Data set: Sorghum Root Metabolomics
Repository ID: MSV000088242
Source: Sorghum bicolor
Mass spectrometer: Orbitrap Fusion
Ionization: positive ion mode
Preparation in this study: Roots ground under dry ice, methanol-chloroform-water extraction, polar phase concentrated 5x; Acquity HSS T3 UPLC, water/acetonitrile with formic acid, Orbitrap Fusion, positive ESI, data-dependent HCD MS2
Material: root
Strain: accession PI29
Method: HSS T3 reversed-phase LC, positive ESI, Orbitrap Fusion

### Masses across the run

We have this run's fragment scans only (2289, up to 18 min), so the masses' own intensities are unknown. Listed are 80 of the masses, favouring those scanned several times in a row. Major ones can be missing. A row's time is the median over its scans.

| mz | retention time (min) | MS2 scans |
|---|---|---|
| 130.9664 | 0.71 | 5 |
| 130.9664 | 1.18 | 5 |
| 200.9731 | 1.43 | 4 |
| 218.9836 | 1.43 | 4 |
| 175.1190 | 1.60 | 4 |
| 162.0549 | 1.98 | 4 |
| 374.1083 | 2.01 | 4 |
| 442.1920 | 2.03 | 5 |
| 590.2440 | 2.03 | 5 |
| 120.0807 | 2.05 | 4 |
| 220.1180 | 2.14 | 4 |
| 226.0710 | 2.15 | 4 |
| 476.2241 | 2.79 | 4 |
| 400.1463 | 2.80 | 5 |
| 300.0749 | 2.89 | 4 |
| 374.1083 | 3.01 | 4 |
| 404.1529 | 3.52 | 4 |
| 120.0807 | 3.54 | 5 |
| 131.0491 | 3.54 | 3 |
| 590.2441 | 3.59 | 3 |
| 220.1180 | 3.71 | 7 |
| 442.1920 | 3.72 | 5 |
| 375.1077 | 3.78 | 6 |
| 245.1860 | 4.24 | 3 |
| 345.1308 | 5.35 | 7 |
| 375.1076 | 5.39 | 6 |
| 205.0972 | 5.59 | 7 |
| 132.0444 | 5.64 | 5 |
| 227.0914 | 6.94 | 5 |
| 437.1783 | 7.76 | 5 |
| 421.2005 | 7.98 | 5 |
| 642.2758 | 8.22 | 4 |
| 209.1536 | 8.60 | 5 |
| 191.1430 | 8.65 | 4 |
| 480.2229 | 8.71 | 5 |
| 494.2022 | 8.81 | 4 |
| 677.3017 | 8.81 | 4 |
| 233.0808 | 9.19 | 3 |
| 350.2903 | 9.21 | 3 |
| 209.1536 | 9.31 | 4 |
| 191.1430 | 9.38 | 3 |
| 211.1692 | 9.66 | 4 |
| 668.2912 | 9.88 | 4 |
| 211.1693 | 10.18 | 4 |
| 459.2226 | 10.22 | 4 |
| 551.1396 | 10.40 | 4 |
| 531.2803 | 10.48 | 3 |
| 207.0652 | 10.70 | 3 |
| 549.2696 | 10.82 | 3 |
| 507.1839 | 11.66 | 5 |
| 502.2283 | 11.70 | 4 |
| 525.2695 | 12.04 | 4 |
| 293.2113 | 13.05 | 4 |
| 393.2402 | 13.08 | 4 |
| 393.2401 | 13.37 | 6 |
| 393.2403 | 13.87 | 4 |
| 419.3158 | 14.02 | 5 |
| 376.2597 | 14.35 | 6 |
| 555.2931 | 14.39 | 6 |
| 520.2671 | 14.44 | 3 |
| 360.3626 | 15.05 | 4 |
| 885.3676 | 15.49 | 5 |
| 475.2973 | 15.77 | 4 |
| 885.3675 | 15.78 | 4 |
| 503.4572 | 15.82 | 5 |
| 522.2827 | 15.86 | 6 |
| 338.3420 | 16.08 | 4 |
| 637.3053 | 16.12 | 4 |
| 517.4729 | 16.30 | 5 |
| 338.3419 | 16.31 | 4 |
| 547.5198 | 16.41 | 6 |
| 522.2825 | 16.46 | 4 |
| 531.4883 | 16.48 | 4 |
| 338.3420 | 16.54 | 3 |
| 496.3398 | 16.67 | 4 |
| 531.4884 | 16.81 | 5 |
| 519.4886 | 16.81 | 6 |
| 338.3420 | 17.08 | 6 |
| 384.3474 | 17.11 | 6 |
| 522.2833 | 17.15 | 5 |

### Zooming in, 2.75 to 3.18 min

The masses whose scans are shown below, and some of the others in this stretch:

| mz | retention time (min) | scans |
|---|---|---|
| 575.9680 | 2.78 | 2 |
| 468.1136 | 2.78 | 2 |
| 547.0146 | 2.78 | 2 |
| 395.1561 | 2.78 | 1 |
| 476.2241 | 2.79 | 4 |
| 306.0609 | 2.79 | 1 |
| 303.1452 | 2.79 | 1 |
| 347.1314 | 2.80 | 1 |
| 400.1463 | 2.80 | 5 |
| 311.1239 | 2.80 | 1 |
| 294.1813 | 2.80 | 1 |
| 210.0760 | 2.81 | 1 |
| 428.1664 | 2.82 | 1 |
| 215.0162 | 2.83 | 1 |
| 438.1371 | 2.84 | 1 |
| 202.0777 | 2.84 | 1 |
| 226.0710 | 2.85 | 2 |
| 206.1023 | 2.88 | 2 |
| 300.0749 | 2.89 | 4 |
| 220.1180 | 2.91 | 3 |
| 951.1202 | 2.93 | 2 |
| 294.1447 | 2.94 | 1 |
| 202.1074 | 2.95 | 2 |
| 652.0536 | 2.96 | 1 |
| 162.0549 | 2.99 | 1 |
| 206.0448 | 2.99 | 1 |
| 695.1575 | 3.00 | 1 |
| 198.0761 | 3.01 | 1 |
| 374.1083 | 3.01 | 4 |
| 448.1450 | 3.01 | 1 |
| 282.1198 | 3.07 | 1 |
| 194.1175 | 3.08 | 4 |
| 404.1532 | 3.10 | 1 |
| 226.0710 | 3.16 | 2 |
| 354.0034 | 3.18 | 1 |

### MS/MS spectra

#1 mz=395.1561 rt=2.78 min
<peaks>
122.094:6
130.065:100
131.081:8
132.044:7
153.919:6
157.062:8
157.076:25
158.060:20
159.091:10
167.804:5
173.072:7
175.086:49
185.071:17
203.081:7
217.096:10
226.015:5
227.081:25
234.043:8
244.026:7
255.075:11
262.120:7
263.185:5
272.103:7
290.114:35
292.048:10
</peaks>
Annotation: Fragments with one fitting formula: 159.091 C10H11N2+, 157.076 C10H9N2+, 132.044 C8H6NO+, 131.081 C5H11N2O2+, 130.065 C9H8N+.

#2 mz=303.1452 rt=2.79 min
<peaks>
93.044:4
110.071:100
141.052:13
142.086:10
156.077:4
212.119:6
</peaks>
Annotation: Likely formula C15H18N4O3 ([M+H]+, ion C15H19N4O3+).
Peaks: m/z 93.044 C5H5N2+ | m/z 110.071 C5H8N3+ | m/z 141.052 C5H7N3O2+• | m/z 142.086 C7H12NO2+ | m/z 156.077 C6H10N3O2+
Ranked candidates for C15H18N4O3 [M+H]+: Histidinyl-Phenylalanine, NC(Cc1cnc[nH]1)C(=O)NC(Cc1ccccc1)C(=O)O 24% | something else 76%

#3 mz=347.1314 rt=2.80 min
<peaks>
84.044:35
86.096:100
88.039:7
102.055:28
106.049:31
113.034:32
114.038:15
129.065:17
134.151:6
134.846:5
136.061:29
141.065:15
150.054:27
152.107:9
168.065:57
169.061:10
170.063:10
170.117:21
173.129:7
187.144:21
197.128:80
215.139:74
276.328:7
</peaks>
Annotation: Fragments with one fitting formula: 170.117 C9H16NO2+, 169.061 C7H9N2O3+, 168.065 C8H10NO3+, 152.107 C9H14NO+, 141.065 C6H9N2O2+, 136.061 C5H6N5+, 129.065 C5H9N2O2+, 113.034 C4H5N2O2+, 106.049 C3H8NO3+, 102.055 C4H8NO2+, 88.039 C3H6NO2+, 86.096 C5H12N+, 84.044 C4H6NO+.

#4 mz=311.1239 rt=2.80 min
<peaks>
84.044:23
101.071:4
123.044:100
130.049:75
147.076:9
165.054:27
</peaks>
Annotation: Likely formula C14H18N2O6 ([M+H]+, ion C14H19N2O6+). Likely class: Phenylpropanoic acids.
Peaks: m/z 84.044 C4H6NO+ | m/z 101.071 C4H9N2O+ | m/z 123.044 C7H7O2+ | m/z 130.049 C5H8NO3+ | m/z 147.076 C5H11N2O3+ | m/z 165.054 C9H9O3+
Ranked candidates for C14H18N2O6 [M+H]+: NC(CCC(=O)NC(CC(=O)O)c1ccc(O)cc1)C(=O)O (in silico) 14% | something else 86%

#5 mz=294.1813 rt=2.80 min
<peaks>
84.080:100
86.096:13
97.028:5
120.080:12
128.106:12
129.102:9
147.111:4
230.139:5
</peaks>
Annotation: Best ion formula, uncertain: C15H24N3O3+.
Peaks: m/z 84.080 C5H10N+ | m/z 86.096 C5H12N+ | m/z 97.028 C5H5O2+ | m/z 120.080 C8H10N+ | m/z 128.106 C7H14NO+ | m/z 129.102 C6H13N2O+ | m/z 147.111 C6H15N2O2+

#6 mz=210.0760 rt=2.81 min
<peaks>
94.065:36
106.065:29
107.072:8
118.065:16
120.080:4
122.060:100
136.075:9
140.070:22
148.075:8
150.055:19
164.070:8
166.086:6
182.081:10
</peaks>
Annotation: Likely formula C10H11NO4 ([M+H]+, ion C10H12NO4+).
Peaks: m/z 94.065 C6H8N+ | m/z 106.065 C7H8N+ | m/z 118.065 C8H8N+ | m/z 120.080 C8H10N+ | m/z 122.060 C7H8NO+ | m/z 136.075 C8H10NO+ | m/z 140.070 C7H10NO2+ | m/z 148.075 C9H10NO+ | m/z 150.055 C8H8NO2+ | m/z 164.070 C9H10NO2+ | m/z 166.086 C9H12NO2+ | m/z 182.081 C9H12NO3+

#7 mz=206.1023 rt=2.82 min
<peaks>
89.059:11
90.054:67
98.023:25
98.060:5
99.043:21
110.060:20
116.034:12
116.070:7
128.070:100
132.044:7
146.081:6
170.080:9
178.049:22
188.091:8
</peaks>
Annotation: Likely formula C8H15NO5 ([M+H]+, ion C8H16NO5+).
Peaks: m/z 89.059 C4H9O2+ | m/z 90.054 C3H8NO2+ | m/z 98.023 C4H4NO2+ | m/z 98.060 C5H8NO+ | m/z 99.043 C5H7O2+ | m/z 110.060 C6H8NO+ | m/z 116.034 C4H6NO3+ | m/z 116.070 C5H10NO2+ | m/z 128.070 C6H10NO2+ | m/z 146.081 C6H12NO3+ | m/z 170.080 C8H12NO3+ | m/z 188.091 C8H14NO4+
Ranked candidates for C8H15NO5 [M+H]+: 3-[(2,3-dihydroxy-3-methylbutanoyl)amino]propanoic acid, CC(C)(O)C(O)C(=O)NCCC(=O)O 39% | 3-[(2,4-dihydroxy-3-methylbutanoyl)amino]propanoic acid, CC(CO)C(O)C(=O)NCCC(=O)O 9% | something else 52%

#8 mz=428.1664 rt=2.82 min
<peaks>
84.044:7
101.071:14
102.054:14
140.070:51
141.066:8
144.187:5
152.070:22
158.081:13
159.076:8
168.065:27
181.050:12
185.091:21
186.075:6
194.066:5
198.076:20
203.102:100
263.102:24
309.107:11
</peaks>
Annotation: Likely formula C18H25N3O9 ([M+H]+, ion C18H26N3O9+).
Peaks: m/z 84.044 C4H6NO+ | m/z 101.071 C4H9N2O+ | m/z 102.054 C4H8NO2+ | m/z 140.070 C7H10NO2+ | m/z 141.066 C6H9N2O2+ | m/z 152.070 C8H10NO2+ | m/z 158.081 C7H12NO3+ | m/z 159.076 C6H11N2O3+ | m/z 168.065 C8H10NO3+ | m/z 181.050 C9H9O4+ | m/z 185.091 C8H13N2O3+ | m/z 186.075 C8H12NO4+ | m/z 194.066 C6H12NO6+ | m/z 198.076 C9H12NO4+ | m/z 203.102 C8H15N2O4+ | m/z 263.102 C13H15N2O4+ | m/z 309.107 C14H17N2O6+
Ranked candidates for C18H25N3O9 [M+H]+: CC(O)C(N)C(=O)NC(CCC(=O)O)C(=O)NC(Cc1ccc(O)c(O)c1)C(=O)O (in silico) 14% | something else 86%

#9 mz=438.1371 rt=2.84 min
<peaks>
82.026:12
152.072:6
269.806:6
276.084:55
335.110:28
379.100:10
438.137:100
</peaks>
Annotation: Mass differences fit C6H10O5 to 276.084. Ranked ion formulas (unconfirmed): C18H25NNaO10+, score 0.55. Top candidate: [M+Na]+ of C18H25NO10. Under C18H25NNaO10+: fragment formulas: 379.100 C16H20NaO9+, 335.110 C15H20NaO7+, 276.084 C12H15NNaO5+, 82.026 C2H5NNaO+.

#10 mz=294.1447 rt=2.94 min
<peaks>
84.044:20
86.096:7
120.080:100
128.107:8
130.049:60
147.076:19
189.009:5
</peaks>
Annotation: Phe-Gln, NC(=O)CCC(NC(=O)C(N)Cc1ccccc1)C(=O)O or a close isomer (C14H19N3O4, [M+H]+).
Peaks: m/z 84.044 C4H6NO+ | m/z 86.096 C5H12N+ | m/z 120.080 C8H10N+ | m/z 128.107 C7H14NO+ | m/z 130.049 C5H8NO3+ | m/z 147.076 C5H11N2O3+

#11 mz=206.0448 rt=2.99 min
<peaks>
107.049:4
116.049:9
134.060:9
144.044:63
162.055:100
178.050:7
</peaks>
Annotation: Likely formula C10H7NO4 ([M+H]+, ion C10H8NO4+).
Peaks: m/z 107.049 C7H7O+ | m/z 116.049 C8H6N+ | m/z 134.060 C8H8NO+ | m/z 144.044 C9H6NO+ | m/z 162.055 C9H8NO2+ | m/z 178.050 C9H8NO3+

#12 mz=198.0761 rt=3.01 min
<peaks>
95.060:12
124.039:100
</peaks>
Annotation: The ion is C9H12NO4+. May be an in-source fragment.
Peaks: m/z 124.039 C6H6NO2+

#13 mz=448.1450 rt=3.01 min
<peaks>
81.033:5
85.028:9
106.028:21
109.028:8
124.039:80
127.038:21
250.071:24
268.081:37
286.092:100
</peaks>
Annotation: The ion is C18H26NO12+.
Peaks: m/z 81.033 C5H5O+ | m/z 85.028 C4H5O2+ | m/z 106.028 C6H4NO+ | m/z 109.028 C6H5O2+ | m/z 124.039 C6H6NO2+ | m/z 127.038 C6H7O3+ | m/z 250.071 C12H12NO5+ | m/z 268.081 C12H14NO6+ | m/z 286.092 C12H16NO7+

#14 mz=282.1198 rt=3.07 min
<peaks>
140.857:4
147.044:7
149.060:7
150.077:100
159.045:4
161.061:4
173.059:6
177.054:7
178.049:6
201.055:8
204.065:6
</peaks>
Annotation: The ion is C11H16N5O4+.
Peaks: m/z 150.077 C6H8N5+ | m/z 178.049 C9H8NO3+

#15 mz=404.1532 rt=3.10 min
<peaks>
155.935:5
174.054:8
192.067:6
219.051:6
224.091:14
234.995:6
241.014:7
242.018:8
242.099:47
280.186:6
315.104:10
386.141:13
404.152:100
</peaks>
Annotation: Best ion formula, uncertain: C15H27NNaO10+.
Peaks: m/z 174.054 C10H8NO2+ | m/z 242.099 C9H17NNaO5+ | m/z 315.104 C12H20NaO8+ | m/z 386.141 C15H25NNaO9+ | m/z 404.152 C15H27NNaO10+ (precursor)
Ranked candidates for C15H27NO10 [M+Na]+: CC(C)(COC1OC(CO)C(O)C(O)C1O)C(O)C(=O)NCCC(=O)O 11% | CC(=O)NC1C(C)OC(CO)C(OC2OC(CO)C(O)C(O)C2O)C1O 5% | CC(=O)NC1C(C)OC(CO)C(O)C1OC1OC(CO)C(O)C(O)C1O 4% | something else 80%

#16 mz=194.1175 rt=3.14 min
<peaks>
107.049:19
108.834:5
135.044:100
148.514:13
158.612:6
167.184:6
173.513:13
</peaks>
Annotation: The ion is C11H16NO2+.
Peaks: m/z 107.049 C7H7O+ | m/z 135.044 C8H7O2+

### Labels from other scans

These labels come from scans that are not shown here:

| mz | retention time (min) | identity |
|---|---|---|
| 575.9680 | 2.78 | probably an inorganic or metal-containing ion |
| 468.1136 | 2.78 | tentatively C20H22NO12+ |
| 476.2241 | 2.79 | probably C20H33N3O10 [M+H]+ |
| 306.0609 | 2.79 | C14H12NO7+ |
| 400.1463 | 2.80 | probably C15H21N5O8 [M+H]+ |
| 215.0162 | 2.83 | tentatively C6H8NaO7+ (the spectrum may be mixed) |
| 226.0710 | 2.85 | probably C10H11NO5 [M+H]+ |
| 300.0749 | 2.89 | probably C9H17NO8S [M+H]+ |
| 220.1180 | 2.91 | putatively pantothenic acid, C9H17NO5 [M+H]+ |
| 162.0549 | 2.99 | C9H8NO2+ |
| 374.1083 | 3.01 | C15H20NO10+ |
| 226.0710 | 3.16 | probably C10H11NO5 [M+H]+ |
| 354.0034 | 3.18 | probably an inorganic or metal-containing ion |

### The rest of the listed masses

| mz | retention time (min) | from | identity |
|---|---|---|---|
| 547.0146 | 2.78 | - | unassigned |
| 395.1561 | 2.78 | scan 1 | unassigned |
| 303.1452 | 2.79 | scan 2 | probably C15H18N4O3 [M+H]+ |
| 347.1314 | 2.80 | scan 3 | unassigned |
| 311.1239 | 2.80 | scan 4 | probably C14H18N2O6 [M+H]+ |
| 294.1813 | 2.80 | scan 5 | tentatively C15H24N3O3+ |
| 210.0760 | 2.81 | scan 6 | probably C10H11NO4 [M+H]+ |
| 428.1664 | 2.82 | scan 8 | probably C18H25N3O9 [M+H]+ |
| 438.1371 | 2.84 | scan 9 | unassigned |
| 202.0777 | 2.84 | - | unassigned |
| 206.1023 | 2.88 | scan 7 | probably C8H15NO5 [M+H]+ |
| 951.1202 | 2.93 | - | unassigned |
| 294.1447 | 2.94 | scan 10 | Phe-Gln or an isomer, C14H19N3O4 [M+H]+ |
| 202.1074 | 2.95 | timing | probably [M+H-H2O]+ of the molecule that gives 220.1180 (putatively pantothenic acid) |
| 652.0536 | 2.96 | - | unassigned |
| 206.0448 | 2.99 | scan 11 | probably C10H7NO4 [M+H]+ |
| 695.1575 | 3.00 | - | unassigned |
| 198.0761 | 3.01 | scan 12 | C9H12NO4+ |
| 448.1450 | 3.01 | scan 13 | C18H26NO12+ |
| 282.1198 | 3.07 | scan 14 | C11H16N5O4+ |
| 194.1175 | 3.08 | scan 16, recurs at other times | C11H16NO2+ (perhaps background, or a peak's tail) |
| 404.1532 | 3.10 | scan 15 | tentatively C15H27NNaO10+ |

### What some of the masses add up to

- At 2.91 min, 2 masses probably come from one molecule, putatively pantothenic acid (C9H17NO5): 220.1180 [M+H]+ and 202.1074 [M+H-H2O]+.